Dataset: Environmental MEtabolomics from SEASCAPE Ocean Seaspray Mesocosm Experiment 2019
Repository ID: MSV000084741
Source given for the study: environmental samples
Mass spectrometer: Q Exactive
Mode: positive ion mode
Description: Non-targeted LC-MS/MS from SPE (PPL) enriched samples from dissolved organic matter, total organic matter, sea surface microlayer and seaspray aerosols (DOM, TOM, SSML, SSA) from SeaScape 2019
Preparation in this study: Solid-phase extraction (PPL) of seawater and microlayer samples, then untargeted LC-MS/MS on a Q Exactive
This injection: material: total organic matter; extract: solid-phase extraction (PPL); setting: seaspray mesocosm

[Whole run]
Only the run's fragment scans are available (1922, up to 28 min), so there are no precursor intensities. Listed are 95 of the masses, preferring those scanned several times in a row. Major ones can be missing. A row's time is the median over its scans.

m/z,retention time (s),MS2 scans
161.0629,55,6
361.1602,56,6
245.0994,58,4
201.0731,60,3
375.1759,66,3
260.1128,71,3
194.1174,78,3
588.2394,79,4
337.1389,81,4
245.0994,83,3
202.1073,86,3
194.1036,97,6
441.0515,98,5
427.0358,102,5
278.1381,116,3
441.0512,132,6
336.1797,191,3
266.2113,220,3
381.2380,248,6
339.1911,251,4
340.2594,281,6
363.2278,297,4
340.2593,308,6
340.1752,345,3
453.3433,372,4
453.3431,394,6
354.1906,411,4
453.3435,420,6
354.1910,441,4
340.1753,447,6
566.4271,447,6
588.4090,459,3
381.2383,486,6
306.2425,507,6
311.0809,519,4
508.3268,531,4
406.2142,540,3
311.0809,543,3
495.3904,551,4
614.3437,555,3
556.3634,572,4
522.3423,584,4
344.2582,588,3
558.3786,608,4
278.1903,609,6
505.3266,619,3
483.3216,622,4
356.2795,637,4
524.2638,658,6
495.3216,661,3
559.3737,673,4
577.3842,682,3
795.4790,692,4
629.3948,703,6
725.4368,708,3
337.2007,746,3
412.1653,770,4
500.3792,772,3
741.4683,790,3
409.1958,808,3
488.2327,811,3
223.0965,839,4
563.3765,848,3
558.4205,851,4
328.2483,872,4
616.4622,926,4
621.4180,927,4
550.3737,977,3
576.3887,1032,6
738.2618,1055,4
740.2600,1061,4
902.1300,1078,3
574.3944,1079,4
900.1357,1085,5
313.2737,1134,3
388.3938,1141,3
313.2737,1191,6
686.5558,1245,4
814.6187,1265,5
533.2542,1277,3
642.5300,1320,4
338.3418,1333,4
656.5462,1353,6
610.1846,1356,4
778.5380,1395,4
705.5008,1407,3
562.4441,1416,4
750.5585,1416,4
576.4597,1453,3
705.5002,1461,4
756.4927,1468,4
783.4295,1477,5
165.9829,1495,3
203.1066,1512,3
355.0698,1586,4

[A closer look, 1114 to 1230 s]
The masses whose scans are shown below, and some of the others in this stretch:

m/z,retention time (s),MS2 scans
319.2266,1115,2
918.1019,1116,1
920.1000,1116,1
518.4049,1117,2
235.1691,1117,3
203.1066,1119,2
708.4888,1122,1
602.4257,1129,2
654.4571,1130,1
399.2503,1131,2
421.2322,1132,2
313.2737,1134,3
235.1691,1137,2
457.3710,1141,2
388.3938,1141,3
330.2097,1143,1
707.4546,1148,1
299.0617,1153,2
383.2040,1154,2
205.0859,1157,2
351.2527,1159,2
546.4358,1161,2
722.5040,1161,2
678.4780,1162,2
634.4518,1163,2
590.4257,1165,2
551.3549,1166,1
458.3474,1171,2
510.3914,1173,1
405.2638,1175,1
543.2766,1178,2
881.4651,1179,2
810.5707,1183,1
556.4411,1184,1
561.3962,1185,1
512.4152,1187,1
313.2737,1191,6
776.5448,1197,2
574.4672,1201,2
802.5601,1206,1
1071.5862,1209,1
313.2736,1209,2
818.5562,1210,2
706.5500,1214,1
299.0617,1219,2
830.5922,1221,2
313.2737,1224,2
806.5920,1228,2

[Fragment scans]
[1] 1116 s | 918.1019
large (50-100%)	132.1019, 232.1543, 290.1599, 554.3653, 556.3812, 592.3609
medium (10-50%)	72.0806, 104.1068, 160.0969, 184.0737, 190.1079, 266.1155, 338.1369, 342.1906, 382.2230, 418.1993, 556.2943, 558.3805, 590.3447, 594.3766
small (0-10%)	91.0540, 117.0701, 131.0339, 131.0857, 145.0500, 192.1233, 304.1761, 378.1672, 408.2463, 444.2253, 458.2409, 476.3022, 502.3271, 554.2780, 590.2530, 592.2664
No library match. No confident formula. Low-mass fragments fit 160.0969 C7H14NO3+, 132.1019 C6H14NO2+, 131.0857 C10H11+, 131.0339 C5H7O4+, 117.0701 C9H9+, 104.1068 C5H14NO+, 91.0540 C7H7+, 72.0806 C4H10N+.

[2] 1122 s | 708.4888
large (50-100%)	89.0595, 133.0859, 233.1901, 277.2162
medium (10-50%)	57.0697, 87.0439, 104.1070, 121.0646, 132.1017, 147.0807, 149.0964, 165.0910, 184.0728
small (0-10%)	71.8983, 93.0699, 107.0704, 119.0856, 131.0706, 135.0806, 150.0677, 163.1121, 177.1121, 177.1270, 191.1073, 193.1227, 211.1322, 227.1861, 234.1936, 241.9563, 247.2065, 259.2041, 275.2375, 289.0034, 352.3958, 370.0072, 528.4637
The ion is C36H70NO12+. Confidence 0.99.
Peak assignments:
  57.0697 = C4H9+
  87.0439 = C4H7O2+
  89.0595 = C4H9O2+
  93.0699 = C7H9+
  107.0704 = C4H11O3+
  119.0856 = C9H11+
  121.0646 = C8H9O+
  131.0706 = C6H11O3+
  133.0859 = C6H13O3+
  135.0806 = C9H11O+
  147.0807 = C10H11O+
  149.0964 = C10H13O+
  163.1121 = C11H15O+
  165.0910 = C10H13O2+
  177.1121 = C8H17O4+
  177.1270 = C12H17O+
  191.1073 = C12H15O2+
  233.1901 = C16H25O+
  247.2065 = C17H27O+
  277.2162 = C18H29O2+

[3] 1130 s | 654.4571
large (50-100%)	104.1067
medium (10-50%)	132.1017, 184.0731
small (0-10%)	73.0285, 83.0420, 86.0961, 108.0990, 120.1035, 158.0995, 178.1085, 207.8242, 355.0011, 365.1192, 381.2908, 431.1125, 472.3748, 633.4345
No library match. No confident formula. Low-mass fragments fit 132.1017 C6H14NO2+, 104.1067 C5H14NO+, 86.0961 C5H12N+.

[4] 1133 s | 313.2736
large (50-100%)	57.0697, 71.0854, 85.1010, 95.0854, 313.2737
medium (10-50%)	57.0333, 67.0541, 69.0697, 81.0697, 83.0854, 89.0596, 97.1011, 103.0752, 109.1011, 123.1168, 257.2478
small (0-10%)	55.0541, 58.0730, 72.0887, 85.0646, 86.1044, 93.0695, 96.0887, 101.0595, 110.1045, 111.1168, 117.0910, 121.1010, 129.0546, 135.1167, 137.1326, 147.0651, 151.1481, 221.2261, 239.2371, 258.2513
The ion is C19H37O3+. Confidence 1.00.
Peak assignments:
  55.0541 = C4H7+
  57.0333 = C3H5O+
  57.0697 = C4H9+
  67.0541 = C5H7+
  69.0697 = C5H9+
  71.0854 = C5H11+
  81.0697 = C6H9+
  83.0854 = C6H11+
  85.1010 = C6H13+
  95.0854 = C7H11+
  97.1011 = C7H13+
  101.0595 = C5H9O2+
  103.0752 = C5H11O2+
  109.1011 = C8H13+
  111.1168 = C8H15+
  117.0910 = C6H13O2+ (C13H24O lost)
  123.1168 = C9H15+ (C10H22O3 lost)
  129.0546 = C6H9O3+ (C13H28 lost)
  137.1326 = C10H17+ (C9H20O3 lost)
  239.2371 = C16H31O+ (C3H6O2 lost)
  257.2478 = C16H33O2+ (C3H4O lost)
  313.2737 = precursor

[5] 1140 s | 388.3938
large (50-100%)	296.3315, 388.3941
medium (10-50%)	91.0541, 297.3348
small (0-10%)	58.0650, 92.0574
[M]+ of C27H50N: N-Benzyldimethylstearyl ammonium, CCCCCCCCCCCCCCCCCC[N+](C)(C)Cc1ccccc1, or an isomer much like it. Confidence 0.96. Likely class: Benzene and substituted derivatives.
Peak assignments:
  58.0650 = C3H8N+
  91.0541 = C7H7+
  296.3315 = C20H42N+ (C7H8 lost)
  388.3941 = precursor

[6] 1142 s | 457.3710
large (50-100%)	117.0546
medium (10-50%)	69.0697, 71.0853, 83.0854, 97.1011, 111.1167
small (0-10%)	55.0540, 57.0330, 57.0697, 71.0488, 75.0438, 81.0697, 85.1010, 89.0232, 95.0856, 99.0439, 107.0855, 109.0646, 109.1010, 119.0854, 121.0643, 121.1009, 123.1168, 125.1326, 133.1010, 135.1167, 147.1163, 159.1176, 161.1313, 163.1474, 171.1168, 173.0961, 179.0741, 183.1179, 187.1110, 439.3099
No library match. Formula candidates: C27H53O3S+, score 0.52. If right, neutral C27H52O3S, [M+H]+. Under C27H53O3S+: fragment formulas: 179.0741 C7H15O3S+, 117.0546 C5H9O3+, 111.1167 C8H15+, 99.0439 C5H7O2+, 97.1011 C7H13+, 85.1010 C6H13+, 83.0854 C6H11+, 71.0853 C5H11+, 69.0697 C5H9+, 57.0697 C4H9+, 55.0540 C4H7+.

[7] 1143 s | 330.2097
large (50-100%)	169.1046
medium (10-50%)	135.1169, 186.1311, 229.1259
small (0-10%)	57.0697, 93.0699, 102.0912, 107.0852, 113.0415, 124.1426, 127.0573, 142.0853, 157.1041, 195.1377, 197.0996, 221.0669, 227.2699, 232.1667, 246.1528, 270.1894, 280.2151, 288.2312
C17H32NO3S+; most likely C17H31NO3S as [M+H]+. No structure assigned. Confidence 0.91. Likely class: Carboxylic acids and derivatives.
Peak assignments:
  57.0697 = C4H9+
  102.0912 = C5H12NO+
  127.0573 = C7H11S+
  135.1169 = C10H15+ (C7H17NO3S lost)
  169.1046 = C10H17S+ (C7H15NO3 lost)
  186.1311 = C10H20NS+ (C7H12O3 lost)
  229.1259 = C12H21O2S+ (C5H11NO lost)
  246.1528 = C12H24NO2S+ (C5H8O lost)
  270.1894 = C15H28NOS+ (C2H4O2 lost)

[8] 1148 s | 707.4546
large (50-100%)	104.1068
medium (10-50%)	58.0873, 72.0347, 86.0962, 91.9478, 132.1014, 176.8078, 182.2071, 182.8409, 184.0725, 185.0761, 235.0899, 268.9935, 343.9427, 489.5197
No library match. No confident formula. Low-mass fragments fit 132.1014 C6H14NO2+, 104.1068 C5H14NO+, 86.0962 C5H12N+.

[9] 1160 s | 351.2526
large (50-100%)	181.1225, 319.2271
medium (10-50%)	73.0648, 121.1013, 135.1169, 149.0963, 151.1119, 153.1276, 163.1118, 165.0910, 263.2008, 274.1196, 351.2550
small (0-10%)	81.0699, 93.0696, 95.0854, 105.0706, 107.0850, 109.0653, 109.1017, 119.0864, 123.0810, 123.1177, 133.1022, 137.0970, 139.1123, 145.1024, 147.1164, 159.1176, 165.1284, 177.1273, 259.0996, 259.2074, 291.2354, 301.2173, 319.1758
The ion is C21H35O4+. Confidence 1.00.
Peak assignments:
  73.0648 = C4H9O+
  81.0699 = C6H9+
  93.0696 = C7H9+
  95.0854 = C7H11+
  105.0706 = C8H9+
  107.0850 = C8H11+
  109.0653 = C7H9O+
  109.1017 = C8H13+
  119.0864 = C9H11+
  121.1013 = C9H13+
  123.0810 = C8H11O+
  123.1177 = C9H15+
  135.1169 = C10H15+
  139.1123 = C9H15O+
  147.1164 = C11H15+
  149.0963 = C10H13O+
  151.1119 = C10H15O+
  153.1276 = C10H17O+ (C11H18O3 lost)
  159.1176 = C12H15+ (C9H20O4 lost)
  163.1118 = C11H15O+ (C10H20O3 lost)
  165.0910 = C10H13O2+ (C11H22O2 lost)
  177.1273 = C12H17O+ (C9H18O3 lost)
  181.1225 = C11H17O2+ (C10H18O2 lost)
  263.2008 = C17H27O2+ (C4H8O2 lost)
  319.2271 = C20H31O3+ (CH4O lost)
  351.2550 = precursor

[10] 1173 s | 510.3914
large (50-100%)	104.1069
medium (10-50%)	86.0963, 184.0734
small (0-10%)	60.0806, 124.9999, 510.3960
[M+H]+ of LPC O-18:0, C26H56NO6P; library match, given at the level the spectrum supports.
Peak assignments:
  60.0806 = C3H10N+
  86.0963 = C5H12N+
  104.1069 = C5H14NO+
  124.9999 = C2H6O4P+
  184.0734 = C5H15NO4P+
  510.3960 = precursor

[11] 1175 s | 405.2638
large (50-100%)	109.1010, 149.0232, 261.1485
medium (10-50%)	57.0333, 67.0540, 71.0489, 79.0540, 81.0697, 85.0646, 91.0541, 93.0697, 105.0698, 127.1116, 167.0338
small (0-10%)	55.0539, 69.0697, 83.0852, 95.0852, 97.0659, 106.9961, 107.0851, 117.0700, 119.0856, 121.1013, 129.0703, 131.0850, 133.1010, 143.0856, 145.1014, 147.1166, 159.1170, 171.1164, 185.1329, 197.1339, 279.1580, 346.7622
C24H37O5+; most likely C24H36O5 as [M+H]+. No structure assigned. Confidence 0.85.
Peak assignments:
  57.0333 = C3H5O+
  67.0540 = C5H7+
  69.0697 = C5H9+
  71.0489 = C4H7O+
  79.0540 = C6H7+
  81.0697 = C6H9+
  83.0852 = C6H11+
  85.0646 = C5H9O+
  91.0541 = C7H7+
  93.0697 = C7H9+
  95.0852 = C7H11+
  105.0698 = C8H9+
  107.0851 = C8H11+
  109.1010 = C8H13+
  117.0700 = C9H9+
  119.0856 = C9H11+
  127.1116 = C8H15O+
  131.0850 = C10H11+
  133.1010 = C10H13+
  145.1014 = C11H13+
  149.0232 = C8H5O3+
  159.1170 = C12H15+
  167.0338 = C8H7O4+
  261.1485 = C16H21O3+ (C8H16O2 lost)

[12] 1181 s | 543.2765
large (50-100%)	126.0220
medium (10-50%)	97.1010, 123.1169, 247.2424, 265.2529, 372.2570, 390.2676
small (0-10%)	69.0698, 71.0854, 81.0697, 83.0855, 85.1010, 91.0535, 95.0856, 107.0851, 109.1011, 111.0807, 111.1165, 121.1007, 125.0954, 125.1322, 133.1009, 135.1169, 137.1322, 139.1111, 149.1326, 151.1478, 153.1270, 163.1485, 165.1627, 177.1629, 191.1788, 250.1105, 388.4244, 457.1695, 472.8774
C23H47N2O8S2+; most likely C23H46N2O8S2 as [M+H]+. No structure assigned. Confidence 0.77.
Peak assignments:
  69.0698 = C5H9+
  81.0697 = C6H9+
  83.0855 = C6H11+
  95.0856 = C7H11+
  97.1010 = C7H13+
  109.1011 = C8H13+
  111.1165 = C8H15+
  123.1169 = C9H15+
  125.0954 = C8H13O+
  125.1322 = C9H17+
  126.0220 = C2H8NO3S+
  135.1169 = C10H15+
  137.1322 = C10H17+
  149.1326 = C11H17+
  151.1478 = C11H19+
  163.1485 = C12H19+
  191.1788 = C14H23+
  247.2424 = C18H31+
  265.2529 = C18H33O+
  372.2570 = C20H38NO3S+ (C3H9NO5S lost)
  390.2676 = C20H40NO4S+ (C3H7NO4S lost)

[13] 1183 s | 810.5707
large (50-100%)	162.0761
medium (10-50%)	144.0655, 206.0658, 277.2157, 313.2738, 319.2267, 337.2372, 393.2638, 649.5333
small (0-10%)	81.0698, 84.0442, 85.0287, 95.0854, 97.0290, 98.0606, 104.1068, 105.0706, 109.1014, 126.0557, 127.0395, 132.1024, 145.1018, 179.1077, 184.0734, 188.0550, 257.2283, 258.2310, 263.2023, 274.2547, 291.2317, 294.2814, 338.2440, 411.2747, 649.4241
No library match. No confident formula. Low-mass fragments fit 162.0761 C6H12NO4+, 144.0655 C6H10NO3+, 104.1068 C5H14NO+, 95.0854 C7H11+, 84.0442 C4H6NO+, 81.0698 C6H9+.

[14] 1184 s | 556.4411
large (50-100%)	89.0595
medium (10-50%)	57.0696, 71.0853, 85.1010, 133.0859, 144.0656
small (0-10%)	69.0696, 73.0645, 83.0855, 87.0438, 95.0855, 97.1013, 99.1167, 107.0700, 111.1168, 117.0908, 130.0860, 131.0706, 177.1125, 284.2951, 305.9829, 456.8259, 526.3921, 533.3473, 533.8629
[M+NH4]+ of C28H58O9; a weak lead is Octaethylene glycol monododecyl ether, CCCCCCCCCCCCOCCOCCOCCOCCOCCOCCOCCOCCO or something close to it. Confidence 0.54.
Peak assignments:
  57.0696 = C4H9+
  71.0853 = C5H11+
  73.0645 = C4H9O+
  85.1010 = C6H13+
  87.0438 = C4H7O2+
  89.0595 = C4H9O2+
  107.0700 = C4H11O3+
  117.0908 = C6H13O2+
  133.0859 = C6H13O3+
  177.1125 = C8H17O4+

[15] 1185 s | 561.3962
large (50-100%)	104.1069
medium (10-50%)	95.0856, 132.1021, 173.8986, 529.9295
Comes out with scan 14, and together they fit one molecule, C28H58O9, as [M+NH4]+ there and [M+Na]+ here. So this ion is probably C28H58NaO9+.

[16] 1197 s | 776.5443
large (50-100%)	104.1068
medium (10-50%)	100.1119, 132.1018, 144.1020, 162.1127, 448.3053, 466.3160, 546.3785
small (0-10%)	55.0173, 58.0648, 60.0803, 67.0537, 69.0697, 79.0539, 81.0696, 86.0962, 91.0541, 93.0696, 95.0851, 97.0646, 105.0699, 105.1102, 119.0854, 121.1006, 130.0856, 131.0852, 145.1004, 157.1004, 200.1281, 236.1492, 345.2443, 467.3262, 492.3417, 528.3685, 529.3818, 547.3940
DGTS 38:10, C48H73NO7, [M+H]+; DGTS or DGTA betaine lipid by its class-specific fragments. Sum composition; the individual chains are not resolved.
Peak assignments:
  58.0648 = C3H8N+
  79.0539 = C6H7+
  91.0541 = C7H7+
  93.0696 = C7H9+
  97.0646 = C6H9O+
  100.1119 = C6H14N+
  105.0699 = C8H9+
  119.0854 = C9H11+
  132.1018 = C6H14NO2+
  144.1020 = C7H14NO2+
  145.1004 = C11H13+
  162.1127 = C7H16NO3+
  200.1281 = C10H18NO3+
  236.1492 = C10H22NO5+
  448.3053 = C26H42NO5+
  466.3160 = C26H44NO6+
  528.3685 = C32H50NO5+
  546.3785 = C32H52NO6+

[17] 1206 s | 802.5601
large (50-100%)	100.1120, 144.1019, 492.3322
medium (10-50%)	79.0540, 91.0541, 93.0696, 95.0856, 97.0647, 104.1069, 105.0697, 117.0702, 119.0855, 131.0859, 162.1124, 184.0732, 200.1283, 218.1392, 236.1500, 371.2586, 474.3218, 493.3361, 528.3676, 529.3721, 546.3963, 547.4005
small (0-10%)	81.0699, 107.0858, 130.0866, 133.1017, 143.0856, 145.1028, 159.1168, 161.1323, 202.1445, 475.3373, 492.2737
DGTS 40:11, C50H75NO7, [M+H]+; DGTS or DGTA betaine lipid by its class-specific fragments. Only the total of carbons and double bonds is known.
Peak assignments:
  79.0540 = C6H7+
  81.0699 = C6H9+
  91.0541 = C7H7+
  93.0696 = C7H9+
  95.0856 = C7H11+
  97.0647 = C6H9O+
  100.1120 = C6H14N+
  105.0697 = C8H9+
  107.0858 = C8H11+
  117.0702 = C9H9+
  119.0855 = C9H11+
  130.0866 = C6H12NO2+
  131.0859 = C10H11+
  133.1017 = C10H13+
  143.0856 = C11H11+
  144.1019 = C7H14NO2+
  159.1168 = C12H15+
  161.1323 = C12H17+
  162.1124 = C7H16NO3+
  200.1283 = C10H18NO3+
  202.1445 = C10H20NO3+
  218.1392 = C10H20NO4+
  236.1500 = C10H22NO5+
  371.2586 = C24H35O3+
  474.3218 = C28H44NO5+
  492.2737 = C30H38NO5+
  492.3322 = C28H46NO6+
  528.3676 = C32H50NO5+

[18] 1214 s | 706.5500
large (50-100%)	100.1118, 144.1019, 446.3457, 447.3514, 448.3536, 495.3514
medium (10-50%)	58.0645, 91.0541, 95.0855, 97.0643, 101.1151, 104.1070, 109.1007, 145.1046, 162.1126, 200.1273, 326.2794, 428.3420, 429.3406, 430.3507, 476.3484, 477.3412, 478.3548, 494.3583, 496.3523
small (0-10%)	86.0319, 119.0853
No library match. No confident formula. Low-mass fragments fit 162.1126 C7H16NO3+, 144.1019 C7H14NO2+, 119.0853 C9H11+, 109.1007 C8H13+, 104.1070 C5H14NO+, 100.1118 C6H14N+, 95.0855 C7H11+, 91.0541 C7H7+, 58.0645 C3H8N+.

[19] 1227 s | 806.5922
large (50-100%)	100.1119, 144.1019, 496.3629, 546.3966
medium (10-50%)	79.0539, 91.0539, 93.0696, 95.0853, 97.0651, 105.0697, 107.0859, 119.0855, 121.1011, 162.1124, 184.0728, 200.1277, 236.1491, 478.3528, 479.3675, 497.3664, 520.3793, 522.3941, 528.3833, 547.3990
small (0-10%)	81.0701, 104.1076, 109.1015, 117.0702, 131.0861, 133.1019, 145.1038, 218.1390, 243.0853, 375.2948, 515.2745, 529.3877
Lipid: DGTS 40:9 (C50H79NO7, [M+H]+).
Peak assignments:
  79.0539 = C6H7+
  81.0701 = C6H9+
  91.0539 = C7H7+
  93.0696 = C7H9+
  95.0853 = C7H11+
  97.0651 = C6H9O+
  100.1119 = C6H14N+
  105.0697 = C8H9+
  107.0859 = C8H11+
  109.1015 = C8H13+
  117.0702 = C9H9+
  119.0855 = C9H11+
  121.1011 = C9H13+
  131.0861 = C10H11+
  133.1019 = C10H13+
  144.1019 = C7H14NO2+
  162.1124 = C7H16NO3+
  200.1277 = C10H18NO3+
  218.1390 = C10H20NO4+
  236.1491 = C10H22NO5+
  243.0853 = C11H15O6+
  478.3528 = C28H48NO5+
  496.3629 = C28H50NO6+
  520.3793 = C34H50NO3+
  522.3941 = C34H52NO3+
  528.3833 = C36H50NO2+

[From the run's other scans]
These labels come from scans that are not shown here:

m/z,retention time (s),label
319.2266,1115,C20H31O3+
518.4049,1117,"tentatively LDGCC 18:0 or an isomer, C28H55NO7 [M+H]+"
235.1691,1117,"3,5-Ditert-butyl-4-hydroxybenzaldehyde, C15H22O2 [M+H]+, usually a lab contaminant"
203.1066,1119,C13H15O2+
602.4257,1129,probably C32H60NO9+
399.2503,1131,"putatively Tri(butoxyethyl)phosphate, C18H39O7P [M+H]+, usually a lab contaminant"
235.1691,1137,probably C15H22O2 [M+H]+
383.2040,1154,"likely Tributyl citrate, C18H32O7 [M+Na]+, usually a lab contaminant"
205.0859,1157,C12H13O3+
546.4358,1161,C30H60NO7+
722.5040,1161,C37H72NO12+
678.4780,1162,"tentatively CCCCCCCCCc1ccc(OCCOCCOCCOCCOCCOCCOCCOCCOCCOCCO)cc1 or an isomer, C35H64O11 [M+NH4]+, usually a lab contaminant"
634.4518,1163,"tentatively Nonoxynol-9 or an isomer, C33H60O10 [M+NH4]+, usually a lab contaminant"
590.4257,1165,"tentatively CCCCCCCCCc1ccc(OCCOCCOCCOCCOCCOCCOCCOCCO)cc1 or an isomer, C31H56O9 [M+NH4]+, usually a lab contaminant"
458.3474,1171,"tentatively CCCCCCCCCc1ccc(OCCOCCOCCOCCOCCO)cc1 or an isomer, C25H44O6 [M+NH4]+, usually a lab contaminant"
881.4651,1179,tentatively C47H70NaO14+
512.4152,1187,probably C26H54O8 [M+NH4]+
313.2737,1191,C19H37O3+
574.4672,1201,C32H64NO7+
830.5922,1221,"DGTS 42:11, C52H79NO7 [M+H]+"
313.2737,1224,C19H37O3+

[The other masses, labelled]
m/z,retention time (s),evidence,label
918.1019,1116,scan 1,unknown
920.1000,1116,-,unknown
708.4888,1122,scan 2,C36H70NO12+
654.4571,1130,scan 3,unknown
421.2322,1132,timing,"probably [M+Na]+ of the molecule that gives 399.2503 (putatively Tri(butoxyethyl)phosphate), usually a lab contaminant"
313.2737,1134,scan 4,C19H37O3+
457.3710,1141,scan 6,unknown
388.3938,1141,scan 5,"N-Benzyldimethylstearyl ammonium or an isomer, C27H50N [M]+, usually a lab contaminant"
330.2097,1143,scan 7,probably C17H31NO3S [M+H]+
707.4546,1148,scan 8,unknown
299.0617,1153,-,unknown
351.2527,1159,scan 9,C21H35O4+
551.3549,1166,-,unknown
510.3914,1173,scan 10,"putatively LPC O-18:0, C26H56NO6P [M+H]+"
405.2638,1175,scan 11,probably C24H36O5 [M+H]+
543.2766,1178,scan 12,probably C23H46N2O8S2 [M+H]+
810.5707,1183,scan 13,unknown
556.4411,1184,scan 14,"tentatively Octaethylene glycol monododecyl ether or an isomer, C28H58O9 [M+NH4]+, usually a lab contaminant"
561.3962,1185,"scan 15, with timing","probably [M+Na]+ of the molecule that gives 556.4411 (tentatively Octaethylene glycol monododecyl ether or an isomer), usually a lab contaminant"
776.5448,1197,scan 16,"DGTS 38:10, C48H73NO7 [M+H]+"
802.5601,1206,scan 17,"DGTS 40:11, C50H75NO7 [M+H]+"
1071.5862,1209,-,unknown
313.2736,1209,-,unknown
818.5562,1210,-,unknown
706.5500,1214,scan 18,unknown
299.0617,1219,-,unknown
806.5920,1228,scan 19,"DGTS 40:9, C50H79NO7 [M+H]+"

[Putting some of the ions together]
- At 1131 s, 2 masses probably come from one molecule, putatively Tri(butoxyethyl)phosphate (C18H39O7P), usually a lab contaminant: 399.2503 [M+H]+ and 421.2322 [M+Na]+.
- At 1184 s, 2 masses probably come from one molecule, tentatively Octaethylene glycol monododecyl ether or an isomer (C28H58O9), usually a lab contaminant: 556.4411 [M+NH4]+ and 561.3962 [M+Na]+.